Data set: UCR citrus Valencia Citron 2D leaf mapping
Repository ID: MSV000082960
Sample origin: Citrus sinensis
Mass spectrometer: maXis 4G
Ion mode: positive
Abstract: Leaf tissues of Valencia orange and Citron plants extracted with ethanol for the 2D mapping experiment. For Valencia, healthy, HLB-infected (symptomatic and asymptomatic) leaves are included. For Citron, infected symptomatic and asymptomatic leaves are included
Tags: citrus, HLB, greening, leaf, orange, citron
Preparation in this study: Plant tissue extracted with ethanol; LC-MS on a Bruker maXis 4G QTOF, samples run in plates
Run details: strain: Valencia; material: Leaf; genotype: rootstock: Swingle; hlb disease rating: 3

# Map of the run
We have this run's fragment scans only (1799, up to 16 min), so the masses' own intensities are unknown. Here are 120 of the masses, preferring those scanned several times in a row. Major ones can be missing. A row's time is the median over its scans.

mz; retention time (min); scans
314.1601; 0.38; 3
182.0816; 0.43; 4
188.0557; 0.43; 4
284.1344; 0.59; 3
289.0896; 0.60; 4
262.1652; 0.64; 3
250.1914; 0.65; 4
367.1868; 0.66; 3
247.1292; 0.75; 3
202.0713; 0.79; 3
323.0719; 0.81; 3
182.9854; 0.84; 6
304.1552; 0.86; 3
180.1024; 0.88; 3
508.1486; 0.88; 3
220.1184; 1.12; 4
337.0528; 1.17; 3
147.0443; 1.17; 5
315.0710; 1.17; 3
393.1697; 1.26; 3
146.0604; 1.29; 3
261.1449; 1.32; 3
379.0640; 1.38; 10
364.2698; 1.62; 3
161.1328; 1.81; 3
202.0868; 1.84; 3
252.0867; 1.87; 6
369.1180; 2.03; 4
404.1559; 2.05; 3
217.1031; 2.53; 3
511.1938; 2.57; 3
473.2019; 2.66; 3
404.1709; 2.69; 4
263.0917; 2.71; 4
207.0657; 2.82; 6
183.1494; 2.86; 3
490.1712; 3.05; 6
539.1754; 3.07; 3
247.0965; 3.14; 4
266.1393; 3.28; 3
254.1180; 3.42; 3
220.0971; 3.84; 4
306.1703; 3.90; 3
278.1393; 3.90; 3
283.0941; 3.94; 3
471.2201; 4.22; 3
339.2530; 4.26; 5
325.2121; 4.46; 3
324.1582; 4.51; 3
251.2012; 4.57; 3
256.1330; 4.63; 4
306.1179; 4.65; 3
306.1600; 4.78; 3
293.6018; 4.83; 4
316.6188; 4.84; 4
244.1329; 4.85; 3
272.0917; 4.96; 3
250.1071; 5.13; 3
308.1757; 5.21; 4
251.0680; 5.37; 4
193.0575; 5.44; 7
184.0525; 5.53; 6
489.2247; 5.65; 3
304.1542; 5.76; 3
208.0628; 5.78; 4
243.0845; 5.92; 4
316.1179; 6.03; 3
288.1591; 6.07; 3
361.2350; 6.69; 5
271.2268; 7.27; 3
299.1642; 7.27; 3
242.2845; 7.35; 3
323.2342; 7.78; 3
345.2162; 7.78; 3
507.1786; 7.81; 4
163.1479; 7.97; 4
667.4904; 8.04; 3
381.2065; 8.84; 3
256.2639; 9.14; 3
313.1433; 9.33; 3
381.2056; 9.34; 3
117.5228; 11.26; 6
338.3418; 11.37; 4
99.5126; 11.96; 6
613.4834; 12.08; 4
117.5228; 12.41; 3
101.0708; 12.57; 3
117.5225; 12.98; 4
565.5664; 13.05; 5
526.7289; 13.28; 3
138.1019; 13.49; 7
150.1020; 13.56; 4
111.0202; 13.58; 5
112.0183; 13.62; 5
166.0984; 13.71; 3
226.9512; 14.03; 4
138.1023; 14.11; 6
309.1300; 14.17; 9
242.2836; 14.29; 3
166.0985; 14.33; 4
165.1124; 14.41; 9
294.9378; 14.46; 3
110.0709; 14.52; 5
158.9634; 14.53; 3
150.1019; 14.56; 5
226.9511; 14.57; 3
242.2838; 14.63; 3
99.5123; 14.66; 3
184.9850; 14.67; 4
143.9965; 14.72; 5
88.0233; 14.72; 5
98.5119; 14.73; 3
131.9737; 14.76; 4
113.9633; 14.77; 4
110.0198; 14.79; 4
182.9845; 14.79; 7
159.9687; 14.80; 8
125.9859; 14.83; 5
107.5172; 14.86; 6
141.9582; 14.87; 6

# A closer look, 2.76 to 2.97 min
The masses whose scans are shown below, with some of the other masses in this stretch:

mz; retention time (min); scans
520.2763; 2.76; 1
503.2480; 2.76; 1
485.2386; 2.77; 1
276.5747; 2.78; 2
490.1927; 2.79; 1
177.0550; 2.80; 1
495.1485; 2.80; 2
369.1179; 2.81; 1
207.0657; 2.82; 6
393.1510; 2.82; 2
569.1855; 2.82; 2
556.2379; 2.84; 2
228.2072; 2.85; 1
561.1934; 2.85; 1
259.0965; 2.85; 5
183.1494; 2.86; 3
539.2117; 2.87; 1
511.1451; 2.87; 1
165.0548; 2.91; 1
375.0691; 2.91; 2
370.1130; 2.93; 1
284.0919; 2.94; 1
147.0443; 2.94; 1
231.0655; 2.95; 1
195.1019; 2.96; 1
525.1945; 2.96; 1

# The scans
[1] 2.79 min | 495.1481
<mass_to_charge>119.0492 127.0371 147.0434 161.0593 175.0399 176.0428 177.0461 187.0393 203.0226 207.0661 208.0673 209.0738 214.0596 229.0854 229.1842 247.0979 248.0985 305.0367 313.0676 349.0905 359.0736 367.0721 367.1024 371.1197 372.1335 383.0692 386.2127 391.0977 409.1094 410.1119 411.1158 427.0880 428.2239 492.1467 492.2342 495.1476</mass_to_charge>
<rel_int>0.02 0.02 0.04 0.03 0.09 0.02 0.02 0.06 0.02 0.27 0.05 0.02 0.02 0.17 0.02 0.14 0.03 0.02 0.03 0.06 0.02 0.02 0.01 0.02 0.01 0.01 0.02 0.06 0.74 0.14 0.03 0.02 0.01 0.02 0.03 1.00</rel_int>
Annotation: Likely COc1cc(C=CC(=O)OCC2OC(OC(C)(C)C(=O)O)C(O)C(O)C2O)cc(OC)c1O or a close isomer (C21H28O12, [M+Na]+).
Annotated peaks:
- 495.1476 C21H28NaO12+ precursor
- 409.1094 C17H22NaO10+ loss of C4H6O2
- 391.0977 C17H20NaO9+ loss of C4H8O3
- 349.0905 C15H18NaO8+ loss of C6H10O4
- 247.0979 C14H15O4+
- 207.0661 C11H11O4+
- 187.0393 C11H7O3+
- 175.0399 C10H7O3+
- 147.0434 C9H7O2+

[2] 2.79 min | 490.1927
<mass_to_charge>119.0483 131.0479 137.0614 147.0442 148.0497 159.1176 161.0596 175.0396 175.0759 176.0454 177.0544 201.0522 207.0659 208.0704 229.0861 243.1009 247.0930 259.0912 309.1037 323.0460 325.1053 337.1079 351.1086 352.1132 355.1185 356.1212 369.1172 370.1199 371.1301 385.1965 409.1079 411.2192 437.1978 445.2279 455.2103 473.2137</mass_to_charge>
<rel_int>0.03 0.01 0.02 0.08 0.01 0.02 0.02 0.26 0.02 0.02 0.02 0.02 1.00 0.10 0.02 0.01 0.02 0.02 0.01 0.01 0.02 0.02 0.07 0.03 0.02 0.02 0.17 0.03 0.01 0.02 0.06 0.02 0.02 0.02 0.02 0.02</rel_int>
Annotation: Comes out with scan 1, and together they fit one molecule, C21H28O12, as [M+Na]+ there and [M+NH4]+ here. The ion is then C21H32NO12+.
Annotated peaks:
- 369.1172 C17H21O9+ loss of C4H11NO3
- 207.0659 C11H11O4+
- 175.0396 C10H7O3+
- 147.0442 C9H7O2+
Possible structures for C21H28O12 [M+NH4]+ (probability):
- COc1cc(C=CC(=O)OCC2OC(OC(C)(C)C(=O)O)C(O)C(O)C2O)cc(OC)c1O (43%)
- other (57%)

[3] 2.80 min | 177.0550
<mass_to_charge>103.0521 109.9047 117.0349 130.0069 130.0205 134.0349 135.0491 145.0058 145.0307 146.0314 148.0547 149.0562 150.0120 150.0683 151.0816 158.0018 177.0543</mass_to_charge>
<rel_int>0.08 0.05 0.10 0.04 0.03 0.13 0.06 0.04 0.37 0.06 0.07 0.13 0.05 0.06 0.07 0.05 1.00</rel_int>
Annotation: Likely formula C10H8O3 ([M+H]+, ion C10H9O3+).

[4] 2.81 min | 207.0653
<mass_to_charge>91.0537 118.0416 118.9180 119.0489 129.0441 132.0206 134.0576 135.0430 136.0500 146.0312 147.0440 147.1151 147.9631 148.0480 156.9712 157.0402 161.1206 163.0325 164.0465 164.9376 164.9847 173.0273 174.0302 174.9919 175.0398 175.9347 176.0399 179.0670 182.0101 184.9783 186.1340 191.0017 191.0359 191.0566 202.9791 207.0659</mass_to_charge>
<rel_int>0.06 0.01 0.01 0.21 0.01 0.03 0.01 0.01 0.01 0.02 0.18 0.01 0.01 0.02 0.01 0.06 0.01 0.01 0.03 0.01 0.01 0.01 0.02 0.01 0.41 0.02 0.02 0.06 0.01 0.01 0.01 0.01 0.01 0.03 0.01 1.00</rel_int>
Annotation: Composition C11H11O4+; not identified further.
Annotated peaks:
- 207.0659 C11H11O4+ precursor
- 175.0398 C10H7O3+ loss of CH4O
- 147.0440 C9H7O2+ loss of C2H4O2
- 119.0489 C8H7O+ loss of C3H4O3
- 91.0537 C7H7+ loss of C4H4O4

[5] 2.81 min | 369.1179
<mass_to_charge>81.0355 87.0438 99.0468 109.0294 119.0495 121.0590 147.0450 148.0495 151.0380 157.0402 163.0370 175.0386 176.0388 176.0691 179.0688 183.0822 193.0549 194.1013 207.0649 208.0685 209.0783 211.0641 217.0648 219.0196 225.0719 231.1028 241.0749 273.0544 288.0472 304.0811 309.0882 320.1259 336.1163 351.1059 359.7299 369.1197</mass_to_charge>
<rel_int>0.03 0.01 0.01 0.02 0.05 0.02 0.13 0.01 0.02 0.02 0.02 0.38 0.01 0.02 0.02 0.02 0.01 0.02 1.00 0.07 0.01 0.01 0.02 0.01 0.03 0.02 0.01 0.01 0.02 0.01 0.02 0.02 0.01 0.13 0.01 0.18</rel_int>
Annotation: Composition C17H21O9+; not identified further.
Annotated peaks:
- 369.1197 C17H21O9+ precursor
- 351.1059 C17H19O8+ loss of H2O
- 207.0649 C11H11O4+ loss of C6H10O5
- 175.0386 C10H7O3+ loss of C7H14O6
- 147.0450 C9H7O2+
- 119.0495 C8H7O+

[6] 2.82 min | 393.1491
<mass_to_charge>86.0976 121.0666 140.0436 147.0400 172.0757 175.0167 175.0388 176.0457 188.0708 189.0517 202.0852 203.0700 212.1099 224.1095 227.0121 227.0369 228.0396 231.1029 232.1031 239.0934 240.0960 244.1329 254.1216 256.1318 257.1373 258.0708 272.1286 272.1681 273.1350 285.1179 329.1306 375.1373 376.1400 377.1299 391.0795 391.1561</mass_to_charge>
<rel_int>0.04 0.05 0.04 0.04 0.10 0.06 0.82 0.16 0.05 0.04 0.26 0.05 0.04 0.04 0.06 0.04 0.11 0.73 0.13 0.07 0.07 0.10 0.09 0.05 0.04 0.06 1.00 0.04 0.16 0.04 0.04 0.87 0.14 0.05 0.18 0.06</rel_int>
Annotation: Losses from the precursor: H2O to 375.1373. Ranked ion formulas (unconfirmed): C19H22FN2O6+ 0.33; C19H25N2O5S+ 0.13.

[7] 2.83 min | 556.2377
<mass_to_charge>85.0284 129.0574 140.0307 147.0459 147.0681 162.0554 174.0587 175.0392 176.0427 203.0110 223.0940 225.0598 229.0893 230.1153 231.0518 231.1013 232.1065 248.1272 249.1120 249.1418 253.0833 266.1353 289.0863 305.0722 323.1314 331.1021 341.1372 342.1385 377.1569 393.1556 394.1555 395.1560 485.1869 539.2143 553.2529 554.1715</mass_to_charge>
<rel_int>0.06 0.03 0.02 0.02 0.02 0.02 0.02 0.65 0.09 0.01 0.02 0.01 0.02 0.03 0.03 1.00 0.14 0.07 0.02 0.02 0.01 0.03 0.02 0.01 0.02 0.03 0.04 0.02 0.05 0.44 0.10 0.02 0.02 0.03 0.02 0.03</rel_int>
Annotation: Likely formula C26H34O12 ([M+NH4]+, ion C26H38NO12+). Likely class: Coumarins and derivatives.
Annotated peaks:
- 393.1556 C20H25O8+ loss of C6H13NO4
- 377.1569 C20H25O7+ loss of C6H13NO5
- 248.1272 C14H18NO3+
- 231.1013 C14H15O3+
- 175.0392 C10H7O3+
- 85.0284 C4H5O2+
Possible structures for C26H34O12 [M+NH4]+ (probability):
- CC(C)=CCc1c(OC2OC(COC3OC(C)C(O)C(O)C3O)C(O)C(O)C2O)ccc2ccc(=O)oc12 (in silico) (15%)
- CC(C)=CCc1cc2ccc(=O)oc2cc1OC1OC(COC2OC(C)C(O)C(O)C2O)C(O)C(O)C1O (in silico) (5%)
- other (80%)

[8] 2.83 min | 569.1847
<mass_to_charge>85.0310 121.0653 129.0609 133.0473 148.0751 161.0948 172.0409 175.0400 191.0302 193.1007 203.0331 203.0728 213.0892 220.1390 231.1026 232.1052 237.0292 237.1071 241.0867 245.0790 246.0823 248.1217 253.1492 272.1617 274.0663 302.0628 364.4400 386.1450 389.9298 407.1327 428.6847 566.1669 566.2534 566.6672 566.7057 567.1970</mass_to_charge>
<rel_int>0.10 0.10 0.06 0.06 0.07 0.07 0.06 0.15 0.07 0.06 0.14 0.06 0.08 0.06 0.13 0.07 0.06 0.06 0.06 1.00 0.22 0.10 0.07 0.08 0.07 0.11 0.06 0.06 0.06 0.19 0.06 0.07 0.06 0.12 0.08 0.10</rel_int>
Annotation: Best ion formula, uncertain: C26H33O14+.
Annotated peaks:
- 407.1327 C20H23O9+ loss of C6H10O5
- 245.0790 C14H13O4+
- 241.0867 C15H13O3+
- 231.1026 C14H15O3+
- 213.0892 C14H13O2+
- 203.0331 C11H7O4+
- 193.1007 C15H13+
- 175.0400 C10H7O3+
- 161.0948 C11H13O+
- 121.0653 C8H9O+

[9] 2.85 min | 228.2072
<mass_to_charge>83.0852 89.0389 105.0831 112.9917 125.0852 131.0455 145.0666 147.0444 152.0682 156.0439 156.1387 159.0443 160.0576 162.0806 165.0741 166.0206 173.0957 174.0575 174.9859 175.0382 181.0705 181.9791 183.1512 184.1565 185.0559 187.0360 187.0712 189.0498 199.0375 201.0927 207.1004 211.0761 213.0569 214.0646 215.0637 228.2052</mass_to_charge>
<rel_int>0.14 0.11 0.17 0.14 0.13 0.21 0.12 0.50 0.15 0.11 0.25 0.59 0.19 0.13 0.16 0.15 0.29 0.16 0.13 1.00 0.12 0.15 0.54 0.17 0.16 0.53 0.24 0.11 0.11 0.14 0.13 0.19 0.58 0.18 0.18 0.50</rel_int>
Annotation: By mass alone: 83.0852 C6H11+.

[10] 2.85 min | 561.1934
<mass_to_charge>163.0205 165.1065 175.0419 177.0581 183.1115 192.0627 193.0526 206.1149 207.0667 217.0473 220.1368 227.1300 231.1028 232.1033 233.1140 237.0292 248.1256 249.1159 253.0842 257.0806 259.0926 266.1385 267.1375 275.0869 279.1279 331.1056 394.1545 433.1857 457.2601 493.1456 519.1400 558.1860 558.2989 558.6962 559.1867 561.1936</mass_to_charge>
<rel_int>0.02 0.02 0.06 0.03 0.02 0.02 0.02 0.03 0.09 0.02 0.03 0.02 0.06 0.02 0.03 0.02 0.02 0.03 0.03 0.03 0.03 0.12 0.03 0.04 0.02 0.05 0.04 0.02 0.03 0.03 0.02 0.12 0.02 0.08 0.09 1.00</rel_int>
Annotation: Comes out with scan 7, and together they fit one molecule, C26H34O12, as [M+NH4]+ there and [M+Na]+ here. The ion is then C26H34NaO12+.
Annotated peaks:
- 561.1936 C26H34NaO12+ precursor
- 331.1056 C14H19O9+
- 259.0926 C13H16NaO4+
- 233.1140 C12H18NaO3+
- 231.1028 C14H15O3+
- 227.1300 C12H19O4+
- 217.0473 C10H10NaO4+
- 207.0667 C11H11O4+
- 163.0205 C3H8NaO6+

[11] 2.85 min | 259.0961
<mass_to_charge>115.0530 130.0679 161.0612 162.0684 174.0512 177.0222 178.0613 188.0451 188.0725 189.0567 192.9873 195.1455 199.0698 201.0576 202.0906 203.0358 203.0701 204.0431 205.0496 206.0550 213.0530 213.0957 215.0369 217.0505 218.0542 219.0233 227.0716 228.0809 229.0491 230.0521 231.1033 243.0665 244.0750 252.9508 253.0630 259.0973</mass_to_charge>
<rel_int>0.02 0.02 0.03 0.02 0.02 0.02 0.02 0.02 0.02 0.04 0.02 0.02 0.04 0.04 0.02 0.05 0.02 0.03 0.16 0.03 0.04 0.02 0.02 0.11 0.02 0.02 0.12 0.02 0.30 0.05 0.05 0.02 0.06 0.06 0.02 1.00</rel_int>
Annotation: Composition C15H15O4+; not identified further.
Annotated peaks:
- 259.0973 C15H15O4+ precursor
- 243.0665 C14H11O4+ loss of CH4
- 231.1033 C14H15O3+ loss of CO
- 229.0491 C13H9O4+ loss of C2H6
- 227.0716 C14H11O3+ loss of CH4O
- 217.0505 C12H9O4+ loss of C3H6
- 213.0530 C13H9O3+ loss of C2H6O
- 205.0496 C11H9O4+ loss of C4H6
- 203.0701 C12H11O3+ loss of C3H4O
- 203.0358 C11H7O4+ loss of C4H8
- 161.0612 C10H9O2+ loss of C5H6O2
- 115.0530 C9H7+ loss of C6H8O4

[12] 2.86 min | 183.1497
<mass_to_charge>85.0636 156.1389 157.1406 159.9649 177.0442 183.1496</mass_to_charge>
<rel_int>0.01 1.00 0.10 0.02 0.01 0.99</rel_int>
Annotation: Likely formula C10H18N2O ([M+H]+, ion C10H19N2O+).
Annotated peaks:
- 183.1496 C10H19N2O+ precursor
- 156.1389 C9H18NO+ loss of HCN

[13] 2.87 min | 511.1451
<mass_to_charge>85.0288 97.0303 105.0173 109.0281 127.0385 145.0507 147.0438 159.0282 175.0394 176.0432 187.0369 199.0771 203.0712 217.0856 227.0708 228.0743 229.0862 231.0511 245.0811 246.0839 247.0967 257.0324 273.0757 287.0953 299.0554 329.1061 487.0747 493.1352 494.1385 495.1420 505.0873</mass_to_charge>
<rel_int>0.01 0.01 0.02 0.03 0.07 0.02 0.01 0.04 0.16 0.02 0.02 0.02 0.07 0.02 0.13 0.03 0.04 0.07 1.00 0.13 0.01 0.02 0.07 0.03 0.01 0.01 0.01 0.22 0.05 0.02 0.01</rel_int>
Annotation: Likely formula C23H26O13 ([M+H]+, ion C23H27O13+). Likely class: Coumarins and derivatives.
Annotated peaks:
- 493.1352 C23H25O12+ loss of H2O
- 273.0757 C15H13O5+
- 245.0811 C14H13O4+
- 231.0511 C9H11O7+
- 229.0862 C14H13O3+
- 227.0708 C14H11O3+
- 203.0712 C12H11O3+
- 175.0394 C10H7O3+
- 159.0282 C6H7O5+
- 127.0385 C6H7O3+
Possible structures for C23H26O13 [M+H]+ (probability):
- CC1(C)Oc2ccc3ccc(=O)oc3c2C(O)C1OC1OC(COC(=O)CC(=O)O)C(O)C(O)C1O (in silico) (14%)
- other (86%)

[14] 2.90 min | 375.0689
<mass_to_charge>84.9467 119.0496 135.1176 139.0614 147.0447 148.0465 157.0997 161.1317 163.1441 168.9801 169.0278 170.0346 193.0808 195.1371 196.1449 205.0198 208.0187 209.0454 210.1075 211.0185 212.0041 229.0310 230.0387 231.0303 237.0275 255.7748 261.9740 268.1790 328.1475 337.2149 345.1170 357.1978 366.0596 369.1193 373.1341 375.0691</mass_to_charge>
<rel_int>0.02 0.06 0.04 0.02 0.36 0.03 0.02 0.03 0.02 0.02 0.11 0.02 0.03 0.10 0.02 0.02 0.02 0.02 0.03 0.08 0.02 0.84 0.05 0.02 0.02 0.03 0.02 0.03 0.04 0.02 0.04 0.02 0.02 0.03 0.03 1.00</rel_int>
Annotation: Likely formula C16H16O9 ([M+Na]+, ion C16H16NaO9+).
Annotated peaks:
- 375.0691 C16H16NaO9+ precursor
- 229.0310 C7H10NaO7+ loss of C9H6O2
- 147.0447 C9H7O2+
- 119.0496 C8H7O+
Possible structures for C16H16O9 [M+Na]+ (probability):
- COC(=O)C(CC(=O)O)C(OC(=O)C=Cc1ccc(O)cc1)C(=O)O (in silico) (10%)
- COC(=O)CC(C(=O)O)C(OC(=O)C=Cc1ccc(O)cc1)C(=O)O (9%)
- other (81%)

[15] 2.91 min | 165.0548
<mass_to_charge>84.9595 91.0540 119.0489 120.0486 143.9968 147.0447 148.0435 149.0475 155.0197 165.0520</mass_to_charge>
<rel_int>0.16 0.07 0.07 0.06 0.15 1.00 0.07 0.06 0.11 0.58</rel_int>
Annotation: Losses from the precursor: H2O to 147.0447. Ranked ion formulas (unconfirmed): C9H9O3+ 0.93. Top candidate: [M+H]+ of C9H8O3. Under C9H9O3+: fragments: 147.0447 C9H7O2+, 119.0489 C8H7O+, 91.0540 C7H7+. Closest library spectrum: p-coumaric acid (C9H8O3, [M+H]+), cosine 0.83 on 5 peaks; too weak to name it.

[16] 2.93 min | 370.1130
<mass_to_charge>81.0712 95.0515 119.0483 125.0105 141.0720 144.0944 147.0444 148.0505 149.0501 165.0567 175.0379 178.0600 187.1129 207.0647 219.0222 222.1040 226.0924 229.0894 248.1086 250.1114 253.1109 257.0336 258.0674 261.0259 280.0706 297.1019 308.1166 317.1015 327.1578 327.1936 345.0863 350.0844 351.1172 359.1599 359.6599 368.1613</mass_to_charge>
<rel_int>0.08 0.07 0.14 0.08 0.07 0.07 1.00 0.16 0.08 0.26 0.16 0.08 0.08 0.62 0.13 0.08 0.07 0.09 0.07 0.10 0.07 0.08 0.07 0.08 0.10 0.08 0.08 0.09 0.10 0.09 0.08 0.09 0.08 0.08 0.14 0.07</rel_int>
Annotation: Comes out with scan 14, and the two masses fit one molecule, C16H16O9, as [M+Na]+ there and [M+NH4]+ here. The ion is then C16H20NO9+.
Annotated peaks:
- 261.0259 C9H9O9+ loss of C7H11N
- 207.0647 C11H11O4+ loss of C5H9NO5
- 187.1129 C13H15O+ loss of C3H5NO8
- 175.0379 C10H7O3+ loss of C6H13NO6
- 147.0444 C9H7O2+
- 119.0483 C8H7O+
- 81.0712 C6H9+

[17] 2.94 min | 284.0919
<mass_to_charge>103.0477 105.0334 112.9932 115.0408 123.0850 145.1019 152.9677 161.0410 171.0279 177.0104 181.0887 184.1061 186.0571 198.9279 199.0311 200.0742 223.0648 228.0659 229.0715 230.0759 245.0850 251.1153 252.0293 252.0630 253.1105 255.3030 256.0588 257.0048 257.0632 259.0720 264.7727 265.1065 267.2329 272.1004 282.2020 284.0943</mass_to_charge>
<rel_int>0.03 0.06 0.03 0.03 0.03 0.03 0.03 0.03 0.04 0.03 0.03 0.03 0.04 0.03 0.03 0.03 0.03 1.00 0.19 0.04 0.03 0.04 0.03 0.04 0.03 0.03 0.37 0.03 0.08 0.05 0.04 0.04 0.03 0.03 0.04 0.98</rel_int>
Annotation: Best ion formula, uncertain: C16H14NO4+. A better scan would help confirm this.
Annotated peaks:
- 284.0943 C16H14NO4+ precursor
- 256.0588 C14H10NO4+ loss of C2H4
- 228.0659 C13H10NO3+ loss of C3H4O
- 105.0334 C7H5O+ loss of C9H9NO3

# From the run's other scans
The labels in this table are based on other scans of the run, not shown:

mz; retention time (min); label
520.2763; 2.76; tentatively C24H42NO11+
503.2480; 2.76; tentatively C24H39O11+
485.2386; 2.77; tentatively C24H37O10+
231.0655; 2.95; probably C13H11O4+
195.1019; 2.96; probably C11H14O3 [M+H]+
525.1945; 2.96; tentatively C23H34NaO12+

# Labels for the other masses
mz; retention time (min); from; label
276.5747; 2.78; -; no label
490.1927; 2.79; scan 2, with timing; probably [M+NH4]+ of the molecule that gives 495.1485 (C21H28O12)
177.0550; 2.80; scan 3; probably C10H8O3 [M+H]+
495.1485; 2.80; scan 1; likely COc1cc(C=CC(=O)OCC2OC(OC(C)(C)C(=O)O)C(O)C(O)C2O)cc(OC)c1O or an isomer, C21H28O12 [M+Na]+
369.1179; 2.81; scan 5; C17H21O9+
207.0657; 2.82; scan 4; C11H11O4+
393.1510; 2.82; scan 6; no label
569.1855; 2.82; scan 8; tentatively C26H33O14+
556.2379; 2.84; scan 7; probably C26H34O12 [M+NH4]+
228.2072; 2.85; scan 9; no label
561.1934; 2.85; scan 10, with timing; probably [M+Na]+ of the molecule that gives 556.2379 (C26H34O12)
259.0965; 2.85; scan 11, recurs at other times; C15H15O4+ (perhaps background, or a peak's tail)
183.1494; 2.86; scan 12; probably C10H18N2O [M+H]+
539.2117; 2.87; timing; probably [M+H]+ of the molecule that gives 556.2379 (C26H34O12)
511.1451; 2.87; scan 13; probably C23H26O13 [M+H]+
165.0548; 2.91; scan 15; no label
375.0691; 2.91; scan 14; probably C16H16O9 [M+Na]+
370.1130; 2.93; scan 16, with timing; probably [M+NH4]+ of the molecule that gives 375.0691 (C16H16O9)
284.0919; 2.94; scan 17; tentatively C16H14NO4+
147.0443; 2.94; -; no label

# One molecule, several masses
- At 2.80 min, 2 masses probably come from one molecule, likely COc1cc(C=CC(=O)OCC2OC(OC(C)(C)C(=O)O)C(O)C(O)C2O)cc(OC)c1O or an isomer (C21H28O12): 495.1485 [M+Na]+ and 490.1927 [M+NH4]+.
- At 2.84 min, 3 masses probably come from one molecule, C26H34O12: 556.2379 [M+NH4]+, 539.2117 [M+H]+ and 561.1934 [M+Na]+.
- At 2.91 min, 2 masses probably come from one molecule, C16H16O9: 375.0691 [M+Na]+ and 370.1130 [M+NH4]+.